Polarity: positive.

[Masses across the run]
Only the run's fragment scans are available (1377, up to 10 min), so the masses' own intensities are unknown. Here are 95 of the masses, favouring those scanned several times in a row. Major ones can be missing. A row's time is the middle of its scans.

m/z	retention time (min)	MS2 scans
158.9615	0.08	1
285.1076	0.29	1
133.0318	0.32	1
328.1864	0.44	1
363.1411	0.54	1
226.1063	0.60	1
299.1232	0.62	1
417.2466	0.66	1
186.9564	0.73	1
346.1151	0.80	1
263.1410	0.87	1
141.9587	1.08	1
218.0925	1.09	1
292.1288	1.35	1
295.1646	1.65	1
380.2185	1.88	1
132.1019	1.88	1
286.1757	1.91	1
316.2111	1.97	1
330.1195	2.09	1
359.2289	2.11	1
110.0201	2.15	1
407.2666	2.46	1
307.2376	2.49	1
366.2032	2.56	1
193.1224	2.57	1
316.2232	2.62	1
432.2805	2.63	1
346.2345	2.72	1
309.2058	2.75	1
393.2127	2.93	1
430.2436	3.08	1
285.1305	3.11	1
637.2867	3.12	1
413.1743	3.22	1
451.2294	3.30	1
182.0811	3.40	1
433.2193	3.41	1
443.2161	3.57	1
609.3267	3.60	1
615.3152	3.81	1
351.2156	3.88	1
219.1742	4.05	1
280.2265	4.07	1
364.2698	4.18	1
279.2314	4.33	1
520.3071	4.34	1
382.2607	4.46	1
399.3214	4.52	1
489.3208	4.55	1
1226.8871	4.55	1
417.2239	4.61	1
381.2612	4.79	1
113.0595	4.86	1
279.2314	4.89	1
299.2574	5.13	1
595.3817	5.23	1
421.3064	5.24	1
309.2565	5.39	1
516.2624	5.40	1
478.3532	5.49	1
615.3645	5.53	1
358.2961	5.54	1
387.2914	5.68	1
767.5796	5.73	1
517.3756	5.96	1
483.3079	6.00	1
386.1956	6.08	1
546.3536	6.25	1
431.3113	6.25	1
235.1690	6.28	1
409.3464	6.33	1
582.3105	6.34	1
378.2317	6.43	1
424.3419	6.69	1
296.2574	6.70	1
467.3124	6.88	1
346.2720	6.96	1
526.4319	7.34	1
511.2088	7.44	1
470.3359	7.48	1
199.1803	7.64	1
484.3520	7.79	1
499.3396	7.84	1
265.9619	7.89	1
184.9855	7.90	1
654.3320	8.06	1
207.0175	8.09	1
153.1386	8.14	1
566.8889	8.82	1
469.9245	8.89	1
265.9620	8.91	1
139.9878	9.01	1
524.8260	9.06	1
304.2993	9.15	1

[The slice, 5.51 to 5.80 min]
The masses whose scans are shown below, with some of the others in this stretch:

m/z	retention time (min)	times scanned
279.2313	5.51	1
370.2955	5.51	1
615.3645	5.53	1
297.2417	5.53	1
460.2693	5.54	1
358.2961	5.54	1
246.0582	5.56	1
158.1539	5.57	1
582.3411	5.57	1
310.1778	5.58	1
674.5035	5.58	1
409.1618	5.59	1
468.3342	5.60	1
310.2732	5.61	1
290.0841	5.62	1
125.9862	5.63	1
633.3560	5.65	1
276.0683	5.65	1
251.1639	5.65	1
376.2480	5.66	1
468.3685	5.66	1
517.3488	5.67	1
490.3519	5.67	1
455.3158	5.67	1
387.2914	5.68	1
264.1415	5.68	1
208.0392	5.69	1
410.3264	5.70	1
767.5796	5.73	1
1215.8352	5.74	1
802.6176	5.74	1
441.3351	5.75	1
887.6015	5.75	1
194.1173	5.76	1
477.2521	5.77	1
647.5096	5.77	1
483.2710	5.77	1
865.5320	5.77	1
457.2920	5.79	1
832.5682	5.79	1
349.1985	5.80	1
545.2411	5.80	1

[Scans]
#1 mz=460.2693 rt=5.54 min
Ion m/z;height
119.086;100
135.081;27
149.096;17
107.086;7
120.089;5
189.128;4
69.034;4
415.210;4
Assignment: Formula candidates: C26H38NO6+, score 0.69. Under C26H38NO6+: assigned ions: 189.128 C13H17O+, 149.096 C10H13O+, 135.081 C9H11O+, 119.086 C9H11+, 107.086 C8H11+, 69.034 C4H5O+. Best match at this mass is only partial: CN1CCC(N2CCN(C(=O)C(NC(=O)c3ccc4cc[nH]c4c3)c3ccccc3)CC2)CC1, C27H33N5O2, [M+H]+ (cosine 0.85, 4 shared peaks).

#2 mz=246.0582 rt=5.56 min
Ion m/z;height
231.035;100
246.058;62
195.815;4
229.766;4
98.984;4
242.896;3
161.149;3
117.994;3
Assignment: Formula candidates: C7H13NNaO7+, score 0.19.

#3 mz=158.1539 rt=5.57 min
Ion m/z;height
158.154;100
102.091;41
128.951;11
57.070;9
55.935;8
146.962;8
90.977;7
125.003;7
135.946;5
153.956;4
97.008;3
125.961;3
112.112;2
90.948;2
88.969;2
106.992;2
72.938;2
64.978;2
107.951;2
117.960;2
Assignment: C9H20NO+; most likely C9H19NO as [M+H]+. No structure assigned.
Peak formulas, by exact mass: 57.070 = C4H9+ | 102.091 = C5H12NO+ | 112.112 = C7H14N+ | 158.154 = C9H20NO+ precursor
Chance of each structure for C9H19NO [M+H]+: 3-methyl-N-(2-methylpropyl)butanamide, CC(C)CNC(=O)CC(C)C (0.06) | N-(2-methylpropyl)pentanamide, CCCCC(=O)NCC(C)C (0.06) | N,N-dibutylformamide, CCCCN(C=O)CCCC (0.05) | not listed (0.83)

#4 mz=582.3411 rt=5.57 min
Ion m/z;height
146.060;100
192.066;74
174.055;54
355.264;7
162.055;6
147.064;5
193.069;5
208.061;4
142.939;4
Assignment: C34H48NO7+; most likely C34H47NO7 as [M+H]+. No structure assigned. This scan alone may not settle the call.
Peak formulas, by exact mass: 146.060 = C9H8NO+ | 162.055 = C9H8NO2+ | 174.055 = C10H8NO2+ | 192.066 = C10H10NO3+ | 208.061 = C10H10NO4+ | 355.264 = C24H35O2+
Chance of each structure for C34H47NO7 [M+H]+: CC(CCC(=O)O)C1CCC2C3C(O)CC4CC(OC(=O)CC5C(=O)Nc6ccccc65)CCC4(C)C3CC(O)C12C (in silico) (0.13) | not listed (0.87)

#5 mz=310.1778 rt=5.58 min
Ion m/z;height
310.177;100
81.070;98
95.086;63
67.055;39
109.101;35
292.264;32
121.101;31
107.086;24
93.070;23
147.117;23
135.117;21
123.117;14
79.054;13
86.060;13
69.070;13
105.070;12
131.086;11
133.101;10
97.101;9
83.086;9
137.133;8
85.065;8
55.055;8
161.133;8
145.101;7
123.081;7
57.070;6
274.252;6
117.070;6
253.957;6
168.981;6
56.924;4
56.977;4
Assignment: Low-mass fragments fit 161.133 C12H17+, 147.117 C11H15+, 145.101 C11H13+, 137.133 C10H17+, 135.117 C10H15+, 133.101 C10H13+, 131.086 C10H11+, 123.117 C9H15+, 121.101 C9H13+, 117.070 C9H9+, 109.101 C8H13+, 107.086 C8H11+, 105.070 C8H9+, 97.101 C7H13+, 95.086 C7H11+, 93.070 C7H9+, 86.060 C4H8NO+, 85.065 C5H9O+, 83.086 C6H11+, 81.070 C6H9+, 79.054 C6H7+, 69.070 C5H9+, 67.055 C5H7+, 57.070 C4H9+, 55.055 C4H7+. Formula candidates: C13H29NO5P+, score 0.45.

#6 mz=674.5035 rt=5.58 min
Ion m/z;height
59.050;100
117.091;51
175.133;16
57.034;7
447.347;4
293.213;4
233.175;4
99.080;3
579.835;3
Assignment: Likely PPG (11), CC(O)COC(C)COC(C)COC(C)COC(C)COC(C)COC(C)COC(C)COC(C)COC(C)COC(C)CO (C33H68O12, [M+NH4]+).
Peak formulas, by exact mass: 57.034 = C3H5O+ | 59.050 = C3H7O+ | 117.091 = C6H13O2+ | 175.133 = C9H19O3+
Chance of each structure for C33H68O12 [M+NH4]+: PPG (11), CC(O)COC(C)COC(C)COC(C)COC(C)COC(C)COC(C)COC(C)COC(C)COC(C)COC(C)CO (0.83) | not listed (0.17)

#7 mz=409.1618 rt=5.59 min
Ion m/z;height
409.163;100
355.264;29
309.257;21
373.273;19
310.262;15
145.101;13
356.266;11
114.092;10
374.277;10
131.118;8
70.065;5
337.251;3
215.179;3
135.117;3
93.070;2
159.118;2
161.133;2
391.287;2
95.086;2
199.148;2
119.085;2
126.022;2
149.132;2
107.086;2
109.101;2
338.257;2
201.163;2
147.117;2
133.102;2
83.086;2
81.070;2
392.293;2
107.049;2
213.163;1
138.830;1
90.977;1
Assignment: Low-mass fragments fit 161.133 C12H17+, 159.118 C12H15+, 149.132 C11H17+, 147.117 C11H15+, 145.101 C11H13+, 135.117 C10H15+, 133.102 C10H13+, 119.085 C9H11+, 114.092 C6H12NO+, 109.101 C8H13+, 107.086 C8H11+, 107.049 C7H7O+, 95.086 C7H11+, 93.070 C7H9+, 83.086 C6H11+, 81.070 C6H9+, 70.065 C4H8N+. Possible markers: 70.065 (proline immonium).

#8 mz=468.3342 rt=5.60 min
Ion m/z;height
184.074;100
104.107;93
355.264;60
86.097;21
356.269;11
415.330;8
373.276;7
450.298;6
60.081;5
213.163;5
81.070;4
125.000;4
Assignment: Low-mass fragments fit 104.107 C5H14NO+, 86.097 C5H12N+, 60.081 C3H10N+. Possible markers: 104.107 (choline).

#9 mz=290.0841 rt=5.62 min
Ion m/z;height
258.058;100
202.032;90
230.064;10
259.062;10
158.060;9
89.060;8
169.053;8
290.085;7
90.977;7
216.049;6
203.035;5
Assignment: C15H16NO3S+; most likely C15H15NO3S as [M+H]+. No structure assigned.
Peak formulas, by exact mass: 158.060 = C10H8NO+ | 202.032 = C11H8NOS+ | 216.049 = C12H10NOS+ | 230.064 = C13H12NOS+ | 258.058 = C14H12NO2S+ | 290.085 = C15H16NO3S+ precursor

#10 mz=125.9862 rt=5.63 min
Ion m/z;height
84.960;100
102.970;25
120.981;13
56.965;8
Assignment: Reads as calcium adduct ion (CaC3H4NO2+).

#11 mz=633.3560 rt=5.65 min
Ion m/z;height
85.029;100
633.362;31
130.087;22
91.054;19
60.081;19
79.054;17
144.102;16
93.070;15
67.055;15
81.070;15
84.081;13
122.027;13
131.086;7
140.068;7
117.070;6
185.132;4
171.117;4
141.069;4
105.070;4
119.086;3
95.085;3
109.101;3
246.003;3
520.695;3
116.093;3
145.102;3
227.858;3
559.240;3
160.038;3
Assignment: Low-mass fragments fit 131.086 C10H11+, 130.087 C6H12NO2+, 117.070 C9H9+, 93.070 C7H9+, 91.054 C7H7+, 85.029 C4H5O2+, 84.081 C5H10N+, 81.070 C6H9+, 79.054 C6H7+, 67.055 C5H7+, 60.081 C3H10N+. Possible markers: 91.054 (benzyl or tropylium), 85.029 (the acylcarnitine marker).

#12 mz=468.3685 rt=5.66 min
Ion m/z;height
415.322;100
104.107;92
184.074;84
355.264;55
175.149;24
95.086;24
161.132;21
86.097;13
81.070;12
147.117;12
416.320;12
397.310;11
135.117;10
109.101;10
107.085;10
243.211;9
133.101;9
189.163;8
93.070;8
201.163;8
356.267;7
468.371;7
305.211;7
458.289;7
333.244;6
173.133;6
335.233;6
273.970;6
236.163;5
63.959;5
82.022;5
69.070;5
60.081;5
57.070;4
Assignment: Low-mass fragments fit 173.133 C13H17+, 161.132 C12H17+, 147.117 C11H15+, 135.117 C10H15+, 133.101 C10H13+, 109.101 C8H13+, 107.085 C8H11+, 104.107 C5H14NO+, 95.086 C7H11+, 93.070 C7H9+, 86.097 C5H12N+, 81.070 C6H9+. Possible markers: 104.107 (choline).

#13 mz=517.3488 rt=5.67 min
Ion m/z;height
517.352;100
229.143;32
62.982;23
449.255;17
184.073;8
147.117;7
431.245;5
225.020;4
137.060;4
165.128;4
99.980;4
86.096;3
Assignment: Low-mass fragments fit 147.117 C11H15+, 86.096 C5H12N+.

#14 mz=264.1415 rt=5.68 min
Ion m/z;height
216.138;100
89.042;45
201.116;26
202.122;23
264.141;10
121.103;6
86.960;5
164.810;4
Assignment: Ion formula probably C15H22NOS+.
Peak formulas, by exact mass: 89.042 = C4H9S+ | 201.116 = C13H15NO+• | 202.122 = C13H16NO+ | 216.138 = C14H18NO+ | 264.141 = C15H22NOS+ precursor

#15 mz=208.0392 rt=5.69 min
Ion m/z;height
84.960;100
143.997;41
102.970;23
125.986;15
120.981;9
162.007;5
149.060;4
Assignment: Reads as calcium adduct ion (CaC7H10N3O2+).

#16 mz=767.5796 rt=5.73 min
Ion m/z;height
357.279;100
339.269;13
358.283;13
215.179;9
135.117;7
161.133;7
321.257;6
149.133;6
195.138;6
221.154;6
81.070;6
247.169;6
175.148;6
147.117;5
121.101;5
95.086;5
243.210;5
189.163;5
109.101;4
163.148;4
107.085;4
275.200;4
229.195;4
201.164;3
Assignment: Tentatively CC(CCC(=O)OC1CCC2(C)C(CCC3C2CC(O)C2(C)C(C(C)CCC(=O)O)CCC32)C1)C1CCC2C3CCC4CC(O)CCC4(C)C3CC(O)C12C or a related isomer (C48H78O7, [M+H]+).
Peak formulas, by exact mass: 81.070 = C6H9+ | 95.086 = C7H11+ | 109.101 = C8H13+ | 121.101 = C9H13+ | 135.117 = C10H15+ | 147.117 = C11H15+ | 149.133 = C11H17+ | 161.133 = C12H17+ | 163.148 = C12H19+ | 175.148 = C13H19+ | 189.163 = C14H21+ | 195.138 = C12H19O2+ | 215.179 = C16H23+ | 221.154 = C14H21O2+ | 243.210 = C18H27+ | 247.169 = C16H23O2+ | 321.257 = C24H33+ | 339.269 = C24H35O+ | 357.279 = C24H37O2+

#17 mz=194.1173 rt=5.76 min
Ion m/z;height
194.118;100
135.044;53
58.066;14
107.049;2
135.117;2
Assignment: Tentatively (4-carboxyphenyl)methyl-trimethylazanium, C[N+](C)(C)Cc1ccc(C(=O)O)cc1 (C11H16NO2, [M]+).
Peak formulas, by exact mass: 58.066 = C3H8N+ | 107.049 = C7H7O+ | 135.044 = C8H7O2+ | 194.118 = C11H16NO2+ precursor
Chance of each structure for C11H16NO2 [M]+: (4-carboxyphenyl)methyl-trimethylazanium, C[N+](C)(C)Cc1ccc(C(=O)O)cc1 (0.58) | (3-carboxyphenyl)methyl-trimethylazanium, C[N+](C)(C)Cc1cccc(C(=O)O)c1 (0.06) | not listed (0.36)

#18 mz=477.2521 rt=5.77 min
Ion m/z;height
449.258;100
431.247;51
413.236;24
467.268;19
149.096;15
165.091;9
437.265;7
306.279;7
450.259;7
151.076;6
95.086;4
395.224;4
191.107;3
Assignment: Neutral losses: CO to 449.258, CH2O2 to 431.247, CH2O2 + H2O to 413.236. Formula candidates: C25H38N2O5P+, score 0.12.

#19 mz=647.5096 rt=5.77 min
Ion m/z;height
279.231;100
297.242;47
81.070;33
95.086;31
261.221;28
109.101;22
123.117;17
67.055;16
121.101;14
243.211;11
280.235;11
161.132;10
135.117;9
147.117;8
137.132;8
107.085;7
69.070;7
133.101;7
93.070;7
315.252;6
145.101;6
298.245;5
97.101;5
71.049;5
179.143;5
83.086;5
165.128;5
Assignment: Formula candidates: C36H71O9+, score 0.79. If right, neutral C36H70O9, [M+H]+. Under C36H71O9+: fragments: 315.252 C18H35O4+, 297.242 C18H33O3+, 279.231 C18H31O2+, 261.221 C18H29O+, 243.211 C18H27+, 179.143 C12H19O+, 165.128 C11H17O+, 161.132 C12H17+, 147.117 C11H15+, 145.101 C11H13+, 137.132 C10H17+, 135.117 C10H15+, 133.101 C10H13+, 123.117 C9H15+, 121.101 C9H13+, 109.101 C8H13+, 107.085 C8H11+, 97.101 C7H13+, 95.086 C7H11+, 93.070 C7H9+, 83.086 C6H11+, 81.070 C6H9+, 71.049 C4H7O+, 69.070 C5H9+, 67.055 C5H7+.

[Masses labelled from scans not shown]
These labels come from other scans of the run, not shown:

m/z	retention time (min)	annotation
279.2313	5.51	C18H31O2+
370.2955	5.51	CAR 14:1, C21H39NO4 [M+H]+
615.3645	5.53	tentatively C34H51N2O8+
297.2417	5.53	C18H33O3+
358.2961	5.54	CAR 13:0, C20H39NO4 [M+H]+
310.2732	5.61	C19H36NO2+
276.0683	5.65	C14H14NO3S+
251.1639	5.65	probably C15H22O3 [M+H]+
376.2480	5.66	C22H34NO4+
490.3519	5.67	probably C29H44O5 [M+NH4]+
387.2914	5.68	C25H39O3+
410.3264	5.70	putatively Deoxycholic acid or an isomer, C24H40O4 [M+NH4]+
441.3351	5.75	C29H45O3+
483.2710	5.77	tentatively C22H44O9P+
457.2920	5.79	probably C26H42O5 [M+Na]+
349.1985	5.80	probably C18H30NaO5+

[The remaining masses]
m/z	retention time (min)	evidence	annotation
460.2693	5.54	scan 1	unknown
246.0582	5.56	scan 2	unknown
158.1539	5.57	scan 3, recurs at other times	probably C9H19NO [M+H]+ (perhaps background, or a peak's tail)
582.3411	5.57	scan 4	probably C34H47NO7 [M+H]+
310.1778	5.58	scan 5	unknown
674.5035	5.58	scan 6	likely PPG (11), C33H68O12 [M+NH4]+, usually a lab contaminant
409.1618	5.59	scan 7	unknown
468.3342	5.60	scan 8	unknown
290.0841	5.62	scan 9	probably C15H15NO3S [M+H]+
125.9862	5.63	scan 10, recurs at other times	probably a calcium adduct ion (perhaps background, or a peak's tail)
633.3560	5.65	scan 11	unknown
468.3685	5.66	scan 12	unknown
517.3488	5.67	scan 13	unknown
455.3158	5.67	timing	probably [M+H-H2O]+ of the molecule that gives 490.3519 (C29H44O5)
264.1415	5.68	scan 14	tentatively C15H22NOS+
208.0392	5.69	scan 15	probably a calcium adduct ion
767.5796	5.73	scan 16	tentatively CC(CCC(=O)OC1CCC2(C)C(CCC3C2CC(O)C2(C)C(C(C)CCC(=O)O)CCC32)C1)C1CCC2C3CCC4CC(O)CCC4(C)C3CC(O)C12C or an isomer, C48H78O7 [M+H]+
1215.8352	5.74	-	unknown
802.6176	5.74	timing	probably [2M+NH4]+ of the molecule that gives 410.3264 (putatively Deoxycholic acid or an isomer)
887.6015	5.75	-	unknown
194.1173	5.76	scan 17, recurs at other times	tentatively (4-carboxyphenyl)methyl-trimethylazanium, C11H16NO2 [M]+, usually a lab contaminant (perhaps background, or a peak's tail)
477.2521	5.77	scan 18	unknown
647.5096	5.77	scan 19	unknown
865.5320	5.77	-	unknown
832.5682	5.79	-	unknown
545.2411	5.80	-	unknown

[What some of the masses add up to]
- At 5.67 min, 2 masses probably come from one molecule, C29H44O5: 490.3519 [M+NH4]+ and 455.3158 [M+H-H2O]+.
- At 5.70 min, 2 masses probably come from one molecule, putatively Deoxycholic acid or an isomer (C24H40O4): 410.3264 [M+NH4]+ and 802.6176 [2M+NH4]+.